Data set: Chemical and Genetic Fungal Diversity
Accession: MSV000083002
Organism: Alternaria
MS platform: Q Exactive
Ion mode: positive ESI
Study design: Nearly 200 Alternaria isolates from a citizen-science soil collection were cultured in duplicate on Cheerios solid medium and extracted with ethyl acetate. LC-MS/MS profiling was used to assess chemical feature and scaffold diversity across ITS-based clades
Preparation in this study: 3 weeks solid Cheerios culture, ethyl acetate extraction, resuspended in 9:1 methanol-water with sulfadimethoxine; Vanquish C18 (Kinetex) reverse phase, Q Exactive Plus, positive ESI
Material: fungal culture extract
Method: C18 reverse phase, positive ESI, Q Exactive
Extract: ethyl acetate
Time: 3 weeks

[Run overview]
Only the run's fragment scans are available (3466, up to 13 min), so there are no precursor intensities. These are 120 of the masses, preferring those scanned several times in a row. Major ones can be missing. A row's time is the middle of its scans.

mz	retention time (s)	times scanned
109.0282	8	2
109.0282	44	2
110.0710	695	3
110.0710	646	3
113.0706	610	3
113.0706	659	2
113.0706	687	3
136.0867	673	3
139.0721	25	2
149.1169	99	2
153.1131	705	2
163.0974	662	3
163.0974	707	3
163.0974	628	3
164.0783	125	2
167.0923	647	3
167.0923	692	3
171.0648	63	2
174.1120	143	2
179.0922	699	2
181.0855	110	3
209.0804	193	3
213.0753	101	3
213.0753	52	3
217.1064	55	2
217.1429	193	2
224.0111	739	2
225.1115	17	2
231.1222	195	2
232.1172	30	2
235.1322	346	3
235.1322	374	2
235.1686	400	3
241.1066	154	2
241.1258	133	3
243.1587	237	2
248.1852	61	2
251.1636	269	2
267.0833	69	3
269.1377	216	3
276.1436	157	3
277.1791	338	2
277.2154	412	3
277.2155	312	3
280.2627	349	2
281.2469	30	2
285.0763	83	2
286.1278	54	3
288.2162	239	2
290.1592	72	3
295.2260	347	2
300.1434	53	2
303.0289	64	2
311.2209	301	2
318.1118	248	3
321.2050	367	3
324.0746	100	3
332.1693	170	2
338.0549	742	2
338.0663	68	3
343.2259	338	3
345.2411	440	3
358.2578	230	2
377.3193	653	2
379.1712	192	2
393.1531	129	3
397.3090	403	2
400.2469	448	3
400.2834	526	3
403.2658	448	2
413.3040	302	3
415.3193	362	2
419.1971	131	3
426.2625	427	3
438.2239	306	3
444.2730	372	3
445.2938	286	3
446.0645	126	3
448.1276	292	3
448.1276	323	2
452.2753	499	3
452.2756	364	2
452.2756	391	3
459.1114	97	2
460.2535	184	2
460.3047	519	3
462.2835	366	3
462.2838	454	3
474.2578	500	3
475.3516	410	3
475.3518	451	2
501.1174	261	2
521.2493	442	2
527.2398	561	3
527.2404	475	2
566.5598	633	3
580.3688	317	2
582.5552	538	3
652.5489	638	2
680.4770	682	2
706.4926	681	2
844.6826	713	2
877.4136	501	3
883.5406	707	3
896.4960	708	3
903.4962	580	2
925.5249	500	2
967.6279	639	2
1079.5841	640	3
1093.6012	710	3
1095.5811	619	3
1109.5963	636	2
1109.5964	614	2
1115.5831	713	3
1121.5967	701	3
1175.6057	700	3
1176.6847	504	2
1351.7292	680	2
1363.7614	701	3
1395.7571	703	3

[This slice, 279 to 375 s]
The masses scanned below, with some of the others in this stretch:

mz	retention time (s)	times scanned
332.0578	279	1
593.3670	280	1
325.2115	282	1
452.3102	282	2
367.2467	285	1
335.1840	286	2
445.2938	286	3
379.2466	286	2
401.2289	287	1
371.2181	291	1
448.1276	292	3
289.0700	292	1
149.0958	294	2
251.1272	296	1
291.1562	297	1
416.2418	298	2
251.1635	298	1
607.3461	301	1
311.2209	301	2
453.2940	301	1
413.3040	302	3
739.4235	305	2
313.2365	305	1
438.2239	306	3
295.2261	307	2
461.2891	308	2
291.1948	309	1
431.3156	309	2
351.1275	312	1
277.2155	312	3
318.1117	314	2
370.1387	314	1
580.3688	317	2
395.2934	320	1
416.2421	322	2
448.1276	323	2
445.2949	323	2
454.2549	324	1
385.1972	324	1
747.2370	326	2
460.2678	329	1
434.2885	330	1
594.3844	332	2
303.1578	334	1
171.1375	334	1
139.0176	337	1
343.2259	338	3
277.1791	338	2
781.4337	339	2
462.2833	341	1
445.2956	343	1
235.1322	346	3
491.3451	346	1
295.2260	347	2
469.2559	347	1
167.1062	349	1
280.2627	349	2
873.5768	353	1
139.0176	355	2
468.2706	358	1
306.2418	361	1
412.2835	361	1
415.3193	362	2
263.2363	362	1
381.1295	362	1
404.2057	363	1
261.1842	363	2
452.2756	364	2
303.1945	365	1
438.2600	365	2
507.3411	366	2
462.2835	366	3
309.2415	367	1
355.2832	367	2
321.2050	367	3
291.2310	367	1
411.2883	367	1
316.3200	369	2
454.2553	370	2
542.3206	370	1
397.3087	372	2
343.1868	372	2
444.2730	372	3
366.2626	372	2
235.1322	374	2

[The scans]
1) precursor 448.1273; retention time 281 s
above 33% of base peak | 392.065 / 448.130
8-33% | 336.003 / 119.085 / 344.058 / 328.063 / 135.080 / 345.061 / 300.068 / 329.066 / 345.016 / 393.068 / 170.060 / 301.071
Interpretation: Probably not a sample metabolite as such: iron adduct ion, FeC14H34NO9S+.

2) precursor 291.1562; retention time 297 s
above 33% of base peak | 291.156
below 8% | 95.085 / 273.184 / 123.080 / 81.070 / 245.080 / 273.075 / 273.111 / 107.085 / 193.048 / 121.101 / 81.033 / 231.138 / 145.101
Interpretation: Ion formula C15H24NaO4+; adduct and structure open. Another ion of the same compound would help confirm this.
Peak assignments: 291.156: C15H24NaO4+ precursor | 231.138: C15H19O2+ | 145.101: C11H13+ | 123.080: C8H11O+ | 121.101: C9H13+ | 107.085: C8H11+ | 95.085: C7H11+ | 81.070: C6H9+ | 81.033: C5H5O+

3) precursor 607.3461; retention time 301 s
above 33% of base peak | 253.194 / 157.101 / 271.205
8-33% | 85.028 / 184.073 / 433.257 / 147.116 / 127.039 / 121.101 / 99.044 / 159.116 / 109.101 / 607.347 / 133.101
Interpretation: C33H51O10+; most likely C33H50O10 as [M+H]+. No structure assigned. Class: Steroids and steroid derivatives.
Peak assignments: 607.347: C33H51O10+ precursor | 433.257: C25H37O6+ | 271.205: C19H27O+ | 253.194: C19H25+ | 159.116: C12H15+ | 157.101: C12H13+ | 147.116: C11H15+ | 133.101: C10H13+ | 127.039: C6H7O3+ | 121.101: C9H13+ | 109.101: C8H13+ | 99.044: C5H7O2+ | 85.028: C4H5O2+

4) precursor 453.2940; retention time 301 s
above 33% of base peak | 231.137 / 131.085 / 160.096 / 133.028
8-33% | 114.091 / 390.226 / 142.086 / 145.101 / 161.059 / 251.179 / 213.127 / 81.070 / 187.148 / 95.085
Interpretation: C24H41N2O6+; most likely C24H37NO6 as [M+NH4]+. No structure assigned.
Peak assignments: 390.226: C22H32NO5+ | 231.137: C15H19O2+ | 213.127: C15H17O+ | 187.148: C14H19+ | 161.059: C10H9O2+ | 160.096: C7H14NO3+ | 145.101: C11H13+ | 142.086: C7H12NO2+ | 133.028: C8H5O2+ | 131.085: C10H11+ | 114.091: C6H12NO+ | 95.085: C7H11+ | 81.070: C6H9+

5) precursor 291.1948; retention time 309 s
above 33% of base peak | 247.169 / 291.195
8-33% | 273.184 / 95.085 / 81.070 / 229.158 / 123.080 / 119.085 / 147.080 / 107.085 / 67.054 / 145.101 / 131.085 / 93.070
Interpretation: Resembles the [M+H-H2O]+ spectrum of FA 18:3;O2 (m/z 293.2111); the precursor differs by -H2. Ion formula C18H27O3+. The link is tentative.
Peak assignments: 291.195: C18H27O3+ precursor | 273.184: C18H25O2+ (loss of H2O) | 147.080: C10H11O+ | 145.101: C11H13+ | 131.085: C10H11+ | 123.080: C8H11O+ | 119.085: C9H11+ | 107.085: C8H11+ | 95.085: C7H11+ | 93.070: C7H9+ | 81.070: C6H9+ | 67.054: C5H7+

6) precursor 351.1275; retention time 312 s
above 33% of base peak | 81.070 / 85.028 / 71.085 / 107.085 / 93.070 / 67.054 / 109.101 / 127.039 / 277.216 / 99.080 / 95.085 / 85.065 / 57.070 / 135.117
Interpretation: Tentative composition C14H23O10+.
Peak assignments: 135.117: C10H15+ | 127.039: C6H7O3+ | 109.101: C8H13+ | 107.085: C8H11+ | 99.080: C6H11O+ | 95.085: C7H11+ | 93.070: C7H9+ | 85.065: C5H9O+ | 85.028: C4H5O2+ | 81.070: C6H9+ | 71.085: C5H11+ | 67.054: C5H7+ | 57.070: C4H9+

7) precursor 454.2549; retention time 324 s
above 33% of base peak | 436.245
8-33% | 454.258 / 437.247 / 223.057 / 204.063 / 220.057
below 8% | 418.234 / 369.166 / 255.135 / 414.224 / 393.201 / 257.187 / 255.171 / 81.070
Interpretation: C25H37NNaO5+; most likely C25H37NO5 as [M+Na]+. No structure assigned.
Peak assignments: 454.258: C25H37NNaO5+ precursor | 436.245: C25H35NNaO4+ (loss of H2O) | 414.224: C22H33NNaO5+ (loss of C3H4) | 393.201: C23H30NaO4+ (loss of C2H7NO) | 369.166: C20H26NaO5+ (loss of C5H11N) | 257.187: C16H26NaO+ | 255.135: C15H20NaO2+ | 223.057: C9H12NaO5+ | 220.057: C9H11NNaO4+ | 204.063: C9H11NNaO3+

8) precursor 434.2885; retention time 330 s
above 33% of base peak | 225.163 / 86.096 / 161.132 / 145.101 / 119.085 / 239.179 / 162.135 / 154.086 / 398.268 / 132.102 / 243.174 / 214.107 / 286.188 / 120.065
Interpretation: Tentative composition C25H40NO5+.
Peak assignments: 398.268: C25H36NO3+ (loss of 2 H2O) | 243.174: C17H23O+ | 239.179: C18H23+ | 225.163: C17H21+ | 214.107: C10H16NO4+ | 161.132: C12H17+ | 154.086: C8H12NO2+ | 145.101: C11H13+ | 132.102: C6H14NO2+ | 120.065: C4H10NO3+ | 119.085: C9H11+ | 86.096: C5H12N+

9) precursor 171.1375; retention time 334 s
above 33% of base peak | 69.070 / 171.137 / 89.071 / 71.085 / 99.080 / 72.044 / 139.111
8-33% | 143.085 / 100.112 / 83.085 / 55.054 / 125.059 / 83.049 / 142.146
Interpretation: C10H19O2+; most likely C10H18O2 as [M+H]+. No structure assigned.
Peak assignments: 171.137: C10H19O2+ precursor | 139.111: C9H15O+ (loss of CH4O) | 99.080: C6H11O+ (loss of C4H8O) | 83.085: C6H11+ (loss of C4H8O2) | 83.049: C5H7O+ (loss of C5H12O) | 71.085: C5H11+ | 69.070: C5H9+ | 55.054: C4H7+

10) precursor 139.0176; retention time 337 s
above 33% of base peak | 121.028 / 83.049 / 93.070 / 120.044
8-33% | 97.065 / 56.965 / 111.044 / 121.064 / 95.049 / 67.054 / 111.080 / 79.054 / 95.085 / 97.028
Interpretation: Probably not a sample metabolite as such: calcium adduct ion, CaC4H7N2O+. A better scan would help confirm this.

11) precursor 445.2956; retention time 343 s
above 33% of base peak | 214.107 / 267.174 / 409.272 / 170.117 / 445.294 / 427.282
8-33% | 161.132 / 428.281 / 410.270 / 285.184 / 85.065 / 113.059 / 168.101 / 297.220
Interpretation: Tentative composition C27H41O5+. A better scan would help confirm this.
Peak assignments: 445.294: C27H41O5+ precursor | 427.282: C27H39O4+ (loss of H2O) | 409.272: C27H37O3+ (loss of 2 H2O) | 297.220: C21H29O+ | 285.184: C19H25O2+ | 267.174: C19H23O+ | 161.132: C12H17+ | 113.059: C6H9O2+ | 85.065: C5H9O+

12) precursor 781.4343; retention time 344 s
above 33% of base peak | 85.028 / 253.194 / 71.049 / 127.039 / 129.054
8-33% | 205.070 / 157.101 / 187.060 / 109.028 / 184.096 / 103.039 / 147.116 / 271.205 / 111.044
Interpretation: C41H65O14+; most likely C41H64O14 as [M+H]+. No structure assigned. Class: Steroids and steroid derivatives.
Peak assignments: 271.205: C19H27O+ | 253.194: C19H25+ | 205.070: C8H13O6+ | 187.060: C8H11O5+ | 157.101: C12H13+ | 147.116: C11H15+ | 129.054: C6H9O3+ | 127.039: C6H7O3+ | 111.044: C6H7O2+ | 109.028: C6H5O2+ | 103.039: C4H7O3+ | 85.028: C4H5O2+ | 71.049: C4H7O+

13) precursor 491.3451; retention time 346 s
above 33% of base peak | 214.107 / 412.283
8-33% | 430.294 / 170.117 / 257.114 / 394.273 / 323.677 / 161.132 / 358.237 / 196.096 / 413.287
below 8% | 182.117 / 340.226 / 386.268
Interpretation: Tentative composition C28H47N2O5+. A better scan would help confirm this.
Peak assignments: 430.294: C26H40NO4+ (loss of C2H7NO) | 412.283: C26H38NO3+ | 394.273: C26H36NO2+ | 386.268: C24H36NO3+ | 358.237: C22H32NO3+ | 214.107: C10H16NO4+ | 196.096: C10H14NO3+ | 182.117: C10H16NO2+ | 170.117: C9H16NO2+ | 161.132: C12H17+

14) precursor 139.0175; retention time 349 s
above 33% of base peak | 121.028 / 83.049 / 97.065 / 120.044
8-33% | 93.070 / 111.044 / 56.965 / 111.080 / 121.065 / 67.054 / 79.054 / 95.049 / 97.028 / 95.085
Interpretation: Probably not a sample metabolite as such: calcium adduct ion, CaC4H7N2O+. A better scan would help confirm this.

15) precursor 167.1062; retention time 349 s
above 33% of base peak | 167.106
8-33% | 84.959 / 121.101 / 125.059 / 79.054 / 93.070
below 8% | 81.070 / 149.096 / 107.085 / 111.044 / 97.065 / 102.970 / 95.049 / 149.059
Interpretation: C10H15O2+; most likely C10H14O2 as [M+H]+. No structure assigned.
Peak assignments: 167.106: C10H15O2+ precursor | 149.096: C10H13O+ (loss of H2O) | 125.059: C7H9O2+ (loss of C3H6) | 121.101: C9H13+ (loss of CH2O2) | 111.044: C6H7O2+ (loss of C4H8) | 107.085: C8H11+ (loss of C2H4O2) | 97.065: C6H9O+ (loss of C4H6O) | 95.049: C6H7O+ (loss of C4H8O) | 93.070: C7H9+ (loss of C3H6O2) | 81.070: C6H9+ (loss of C4H6O2) | 79.054: C6H7+ (loss of C4H8O2)
Candidates for C10H14O2 [M+H]+, with the chance of each: Perillic acid, C=C(C)C1CC=C(C(=O)O)CC1, p=20% | myrtenic acid, CC1(C)C2CC=C(C(=O)O)C1C2, p=6% | something else, p=74%

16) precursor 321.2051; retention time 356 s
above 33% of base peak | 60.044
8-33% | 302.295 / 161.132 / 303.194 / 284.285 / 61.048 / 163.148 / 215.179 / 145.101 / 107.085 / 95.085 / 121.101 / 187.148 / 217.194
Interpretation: Tentative composition C19H29O4+.

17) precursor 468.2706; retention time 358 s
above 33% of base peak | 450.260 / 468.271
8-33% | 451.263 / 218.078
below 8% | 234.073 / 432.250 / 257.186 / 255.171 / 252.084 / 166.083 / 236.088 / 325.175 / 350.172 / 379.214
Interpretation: C26H39NNaO5+; most likely C26H39NO5 as [M+Na]+. No structure assigned.
Peak assignments: 468.271: C26H39NNaO5+ precursor | 450.260: C26H37NNaO4+ (loss of H2O) | 234.073: C10H13NNaO4+ | 218.078: C10H13NNaO3+

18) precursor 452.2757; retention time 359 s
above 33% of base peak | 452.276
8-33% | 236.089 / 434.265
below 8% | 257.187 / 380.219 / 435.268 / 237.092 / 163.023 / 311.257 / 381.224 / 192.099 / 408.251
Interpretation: Tentatively Antibiotic PF 1052, CCC(C)C1C(=O)C(=C(O)C2C3C(C)CC(C)CC3C=CC2C2(C)OC2C)C(=O)N1C or a related isomer (C26H39NO4, [M+Na]+). Class: Pyrrolidines.
Peak assignments: 452.276: C26H39NNaO4+ precursor | 434.265: C26H37NNaO3+ (loss of H2O) | 380.219: C22H31NNaO3+ (loss of C4H8O) | 311.257: C19H35O3+ | 257.187: C16H26NaO+ | 236.089: C10H15NNaO4+

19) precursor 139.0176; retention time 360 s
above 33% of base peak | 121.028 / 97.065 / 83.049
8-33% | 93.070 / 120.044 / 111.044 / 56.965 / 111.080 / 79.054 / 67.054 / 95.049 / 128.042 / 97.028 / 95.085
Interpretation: No confident match or formula.

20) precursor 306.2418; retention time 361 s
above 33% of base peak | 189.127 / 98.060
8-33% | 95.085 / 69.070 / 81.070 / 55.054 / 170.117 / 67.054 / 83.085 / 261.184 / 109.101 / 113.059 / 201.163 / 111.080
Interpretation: Ion formula C19H32NO2+; adduct and structure open.
Peak assignments: 261.184: C17H25O2+ (loss of C2H7N) | 201.163: C15H21+ | 189.127: C13H17O+ | 170.117: C9H16NO2+ | 113.059: C6H9O2+ | 111.080: C7H11O+ | 109.101: C8H13+ | 95.085: C7H11+ | 83.085: C6H11+ | 81.070: C6H9+ | 69.070: C5H9+ | 67.054: C5H7+ | 55.054: C4H7+

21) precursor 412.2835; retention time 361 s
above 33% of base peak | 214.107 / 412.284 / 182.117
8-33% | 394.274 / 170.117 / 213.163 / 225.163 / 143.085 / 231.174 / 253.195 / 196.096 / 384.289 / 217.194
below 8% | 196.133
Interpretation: Ion formula C26H38NO3+; adduct and structure open. Class: Prenol lipids.
Peak assignments: 412.284: C26H38NO3+ precursor | 394.274: C26H36NO2+ (loss of H2O) | 384.289: C25H38NO2+ (loss of CO) | 253.195: C19H25+ | 231.174: C16H23O+ | 225.163: C17H21+ | 217.194: C16H25+ | 213.163: C16H21+ | 196.133: C11H18NO2+ | 196.096: C10H14NO3+ | 182.117: C10H16NO2+ | 170.117: C9H16NO2+ | 143.085: C11H11+

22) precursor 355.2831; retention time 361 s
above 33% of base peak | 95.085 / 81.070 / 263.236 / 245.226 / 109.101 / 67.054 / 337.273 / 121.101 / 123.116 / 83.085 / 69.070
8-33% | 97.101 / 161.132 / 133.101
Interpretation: Ion formula C21H39O4+; adduct and structure open.
Peak assignments: 337.273: C21H37O3+ (loss of H2O) | 263.236: C18H31O+ (loss of C3H8O3) | 245.226: C18H29+ | 161.132: C12H17+ | 133.101: C10H13+ | 123.116: C9H15+ | 121.101: C9H13+ | 109.101: C8H13+ | 97.101: C7H13+ | 95.085: C7H11+ | 83.085: C6H11+ | 81.070: C6H9+ | 69.070: C5H9+ | 67.054: C5H7+

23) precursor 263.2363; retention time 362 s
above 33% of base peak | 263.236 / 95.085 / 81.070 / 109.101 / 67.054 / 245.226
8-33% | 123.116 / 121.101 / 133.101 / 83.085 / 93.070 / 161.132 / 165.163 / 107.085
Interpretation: Ion formula C18H31O+; adduct and structure open. Class: Fatty Acyls.
Peak assignments: 263.236: C18H31O+ precursor | 245.226: C18H29+ (loss of H2O) | 165.163: C12H21+ (loss of C6H10O) | 161.132: C12H17+ | 133.101: C10H13+ | 123.116: C9H15+ | 121.101: C9H13+ | 109.101: C8H13+ | 107.085: C8H11+ | 95.085: C7H11+ | 93.070: C7H9+ | 83.085: C6H11+ | 81.070: C6H9+ | 67.054: C5H7+

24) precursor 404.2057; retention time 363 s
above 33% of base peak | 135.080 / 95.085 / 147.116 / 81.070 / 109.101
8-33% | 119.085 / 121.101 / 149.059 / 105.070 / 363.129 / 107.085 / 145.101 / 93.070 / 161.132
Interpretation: C22H30NO6+; most likely C22H26O6 as [M+NH4]+. No structure assigned.
Peak assignments: 161.132: C12H17+ | 149.059: C9H9O2+ | 147.116: C11H15+ | 145.101: C11H13+ | 135.080: C9H11O+ | 121.101: C9H13+ | 119.085: C9H11+ | 109.101: C8H13+ | 107.085: C8H11+ | 105.070: C8H9+ | 95.085: C7H11+ | 93.070: C7H9+ | 81.070: C6H9+

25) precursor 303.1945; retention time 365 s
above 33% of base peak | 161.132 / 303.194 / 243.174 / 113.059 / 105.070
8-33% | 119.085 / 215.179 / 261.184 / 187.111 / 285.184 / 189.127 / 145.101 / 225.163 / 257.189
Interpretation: Ion formula C19H27O3+; adduct and structure open.
Peak assignments: 303.194: C19H27O3+ precursor | 285.184: C19H25O2+ (loss of H2O) | 261.184: C17H25O2+ (loss of C2H2O) | 257.189: C18H25O+ (loss of CH2O2) | 243.174: C17H23O+ (loss of C2H4O2) | 225.163: C17H21+ (loss of C2H6O3) | 215.179: C16H23+ (loss of C3H4O3) | 189.127: C13H17O+ | 187.111: C13H15O+ | 161.132: C12H17+ | 145.101: C11H13+ | 119.085: C9H11+ | 113.059: C6H9O2+ | 105.070: C8H9+

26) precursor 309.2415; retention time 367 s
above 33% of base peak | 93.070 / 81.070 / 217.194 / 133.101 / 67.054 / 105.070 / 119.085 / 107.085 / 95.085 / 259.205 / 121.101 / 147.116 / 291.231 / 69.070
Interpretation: Ion formula C19H33O3+; adduct and structure open.
Peak assignments: 291.231: C19H31O2+ (loss of H2O) | 259.205: C18H27O+ | 217.194: C16H25+ (loss of C3H8O3) | 147.116: C11H15+ | 133.101: C10H13+ | 121.101: C9H13+ | 119.085: C9H11+ | 107.085: C8H11+ | 105.070: C8H9+ | 95.085: C7H11+ | 93.070: C7H9+ | 81.070: C6H9+ | 69.070: C5H9+ | 67.054: C5H7+

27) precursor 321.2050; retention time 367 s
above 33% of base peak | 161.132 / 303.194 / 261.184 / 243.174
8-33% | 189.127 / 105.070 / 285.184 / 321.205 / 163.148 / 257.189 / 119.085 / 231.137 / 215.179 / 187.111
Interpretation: Ion formula C19H29O4+; adduct and structure open.
Peak assignments: 321.205: C19H29O4+ precursor | 303.194: C19H27O3+ (loss of H2O) | 285.184: C19H25O2+ (loss of 2 H2O) | 261.184: C17H25O2+ (loss of C2H4O2) | 257.189: C18H25O+ (loss of CH2O2 + H2O) | 243.174: C17H23O+ (loss of C2H6O3) | 231.137: C15H19O2+ (loss of C4H10O2) | 215.179: C16H23+ | 189.127: C13H17O+ | 187.111: C13H15O+ | 163.148: C12H19+ | 161.132: C12H17+ | 119.085: C9H11+ | 105.070: C8H9+

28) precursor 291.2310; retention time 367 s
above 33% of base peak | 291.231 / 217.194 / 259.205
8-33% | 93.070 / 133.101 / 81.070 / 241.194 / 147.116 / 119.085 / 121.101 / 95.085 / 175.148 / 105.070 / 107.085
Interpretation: Ion formula C19H31O2+; adduct and structure open.
Peak assignments: 291.231: C19H31O2+ precursor | 259.205: C18H27O+ (loss of CH4O) | 241.194: C18H25+ | 217.194: C16H25+ (loss of C3H6O2) | 175.148: C13H19+ | 147.116: C11H15+ | 133.101: C10H13+ | 121.101: C9H13+ | 119.085: C9H11+ | 107.085: C8H11+ | 105.070: C8H9+ | 95.085: C7H11+ | 93.070: C7H9+ | 81.070: C6H9+

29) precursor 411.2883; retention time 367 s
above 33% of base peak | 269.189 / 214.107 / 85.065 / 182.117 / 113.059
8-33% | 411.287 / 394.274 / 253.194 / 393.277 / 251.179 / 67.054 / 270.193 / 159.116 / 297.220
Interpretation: Ion formula C27H39O3+; adduct and structure open. Class: Steroids and steroid derivatives.
Peak assignments: 411.287: C27H39O3+ precursor | 393.277: C27H37O2+ (loss of H2O) | 297.220: C21H29O+ | 269.189: C19H25O+ | 253.194: C19H25+ | 251.179: C19H23+ | 159.116: C12H15+ | 113.059: C6H9O2+ | 85.065: C5H9O+ | 67.054: C5H7+

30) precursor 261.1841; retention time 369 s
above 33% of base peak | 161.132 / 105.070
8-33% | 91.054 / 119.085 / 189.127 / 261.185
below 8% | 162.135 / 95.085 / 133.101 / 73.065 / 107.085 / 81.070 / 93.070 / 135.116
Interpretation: Ion formula C17H25O2+; adduct and structure open. Class: Prenol lipids.
Peak assignments: 261.185: C17H25O2+ precursor | 189.127: C13H17O+ (loss of C4H8O) | 161.132: C12H17+ | 133.101: C10H13+ | 119.085: C9H11+ | 105.070: C8H9+ | 95.085: C7H11+ | 91.054: C7H7+

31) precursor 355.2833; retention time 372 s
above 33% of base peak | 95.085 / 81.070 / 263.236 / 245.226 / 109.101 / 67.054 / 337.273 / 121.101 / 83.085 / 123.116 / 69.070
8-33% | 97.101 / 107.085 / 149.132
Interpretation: C21H39O4+; most likely C21H38O4 as [M+H]+. No structure assigned.
Peak assignments: 337.273: C21H37O3+ (loss of H2O) | 263.236: C18H31O+ (loss of C3H8O3) | 245.226: C18H29+ | 149.132: C11H17+ | 123.116: C9H15+ | 121.101: C9H13+ | 109.101: C8H13+ | 107.085: C8H11+ | 97.101: C7H13+ | 95.085: C7H11+ | 83.085: C6H11+ | 81.070: C6H9+ | 69.070: C5H9+ | 67.054: C5H7+

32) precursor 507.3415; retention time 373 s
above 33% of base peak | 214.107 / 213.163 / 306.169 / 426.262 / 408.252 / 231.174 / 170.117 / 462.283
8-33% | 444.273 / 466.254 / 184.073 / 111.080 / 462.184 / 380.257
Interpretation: Precursor loses C2H7N to 462.283. Tentative formulas, best first: C28H47N2O6+ 0.68. Under C28H47N2O6+: assigned product ions: 462.283 C26H40NO6+, 444.273 C26H38NO5+, 426.262 C26H36NO4+, 408.252 C26H34NO3+, 380.257 C25H34NO2+, 306.169 C17H24NO4+, 231.174 C16H23O+, 214.107 C10H16NO4+, 213.163 C16H21+, 170.117 C9H16NO2+, 111.080 C7H11O+.

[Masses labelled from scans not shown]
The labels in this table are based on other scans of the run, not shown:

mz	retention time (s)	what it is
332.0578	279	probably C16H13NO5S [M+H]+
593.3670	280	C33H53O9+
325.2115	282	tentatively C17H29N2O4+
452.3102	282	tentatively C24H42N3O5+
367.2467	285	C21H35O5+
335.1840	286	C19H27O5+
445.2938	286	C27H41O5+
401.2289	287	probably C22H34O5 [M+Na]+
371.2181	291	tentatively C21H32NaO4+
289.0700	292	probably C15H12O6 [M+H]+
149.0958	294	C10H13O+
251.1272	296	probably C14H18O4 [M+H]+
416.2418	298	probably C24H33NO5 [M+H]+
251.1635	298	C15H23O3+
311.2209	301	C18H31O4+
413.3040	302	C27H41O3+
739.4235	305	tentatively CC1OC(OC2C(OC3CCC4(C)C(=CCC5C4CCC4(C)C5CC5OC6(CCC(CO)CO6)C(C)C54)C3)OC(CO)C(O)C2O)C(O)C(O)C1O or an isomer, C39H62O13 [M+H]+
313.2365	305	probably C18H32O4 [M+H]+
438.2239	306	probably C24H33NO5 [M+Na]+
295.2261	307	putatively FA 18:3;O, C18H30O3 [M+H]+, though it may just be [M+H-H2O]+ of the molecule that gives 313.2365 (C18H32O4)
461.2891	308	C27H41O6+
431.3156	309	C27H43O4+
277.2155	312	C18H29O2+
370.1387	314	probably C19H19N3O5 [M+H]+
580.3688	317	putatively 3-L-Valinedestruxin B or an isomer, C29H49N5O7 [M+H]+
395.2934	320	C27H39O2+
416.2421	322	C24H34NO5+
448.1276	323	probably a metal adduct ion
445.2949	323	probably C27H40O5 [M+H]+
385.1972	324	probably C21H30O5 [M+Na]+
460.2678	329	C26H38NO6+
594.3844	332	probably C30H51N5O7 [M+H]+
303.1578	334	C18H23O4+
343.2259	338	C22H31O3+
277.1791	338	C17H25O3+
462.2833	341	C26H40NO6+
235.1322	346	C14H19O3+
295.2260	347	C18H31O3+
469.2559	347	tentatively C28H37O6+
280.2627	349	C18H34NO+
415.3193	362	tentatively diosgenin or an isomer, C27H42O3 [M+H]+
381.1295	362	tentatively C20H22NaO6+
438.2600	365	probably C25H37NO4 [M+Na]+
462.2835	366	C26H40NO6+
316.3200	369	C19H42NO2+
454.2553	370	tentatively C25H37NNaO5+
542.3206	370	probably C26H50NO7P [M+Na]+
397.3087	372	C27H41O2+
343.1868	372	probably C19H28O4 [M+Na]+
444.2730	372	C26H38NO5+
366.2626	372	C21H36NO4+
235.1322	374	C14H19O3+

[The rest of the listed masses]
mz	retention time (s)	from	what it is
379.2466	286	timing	probably [M+H]+ of the molecule that gives 401.2289 (C22H34O5)
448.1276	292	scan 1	probably an iron adduct ion
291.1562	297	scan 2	probably C15H24NaO4+
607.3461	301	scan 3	probably C33H50O10 [M+H]+
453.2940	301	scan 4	probably C24H37NO6 [M+NH4]+
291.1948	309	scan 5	C18H27O3+
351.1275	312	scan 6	tentatively C14H23O10+
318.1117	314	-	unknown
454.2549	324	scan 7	probably C25H37NO5 [M+Na]+
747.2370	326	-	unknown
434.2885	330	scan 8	tentatively C25H40NO5+
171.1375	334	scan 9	probably C10H18O2 [M+H]+
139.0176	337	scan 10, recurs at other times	probably a calcium adduct ion (perhaps background, or a peak's tail)
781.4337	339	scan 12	probably C41H64O14 [M+H]+
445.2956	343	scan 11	tentatively C27H41O5+
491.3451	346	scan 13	tentatively C28H47N2O5+
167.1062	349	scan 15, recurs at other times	probably C10H14O2 [M+H]+ (perhaps background, or a peak's tail)
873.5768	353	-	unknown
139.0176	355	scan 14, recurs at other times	probably a calcium adduct ion (perhaps background, or a peak's tail)
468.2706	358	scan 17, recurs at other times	probably C26H39NO5 [M+Na]+ (perhaps background, or a peak's tail)
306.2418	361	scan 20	C19H32NO2+
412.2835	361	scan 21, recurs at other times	C26H38NO3+ (perhaps background, or a peak's tail)
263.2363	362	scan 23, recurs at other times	C18H31O+ (perhaps background, or a peak's tail)
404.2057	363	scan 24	probably C22H26O6 [M+NH4]+
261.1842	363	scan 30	C17H25O2+
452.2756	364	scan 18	tentatively Antibiotic PF 1052 or an isomer, C26H39NO4 [M+Na]+
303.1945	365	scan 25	C19H27O3+
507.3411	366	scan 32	unknown
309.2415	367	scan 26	C19H33O3+
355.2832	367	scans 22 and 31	probably C21H38O4 [M+H]+
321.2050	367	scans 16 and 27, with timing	probably [M+H]+ of the molecule that gives 343.1868 (C19H28O4)
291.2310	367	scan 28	C19H31O2+
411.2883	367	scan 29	C27H39O3+

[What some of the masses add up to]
- At 287 s, 2 masses probably come from one molecule, C22H34O5: 401.2289 [M+Na]+ and 379.2466 [M+H]+.
- At 372 s, 2 masses probably come from one molecule, C19H28O4: 343.1868 [M+Na]+ and 321.2050 [M+H]+.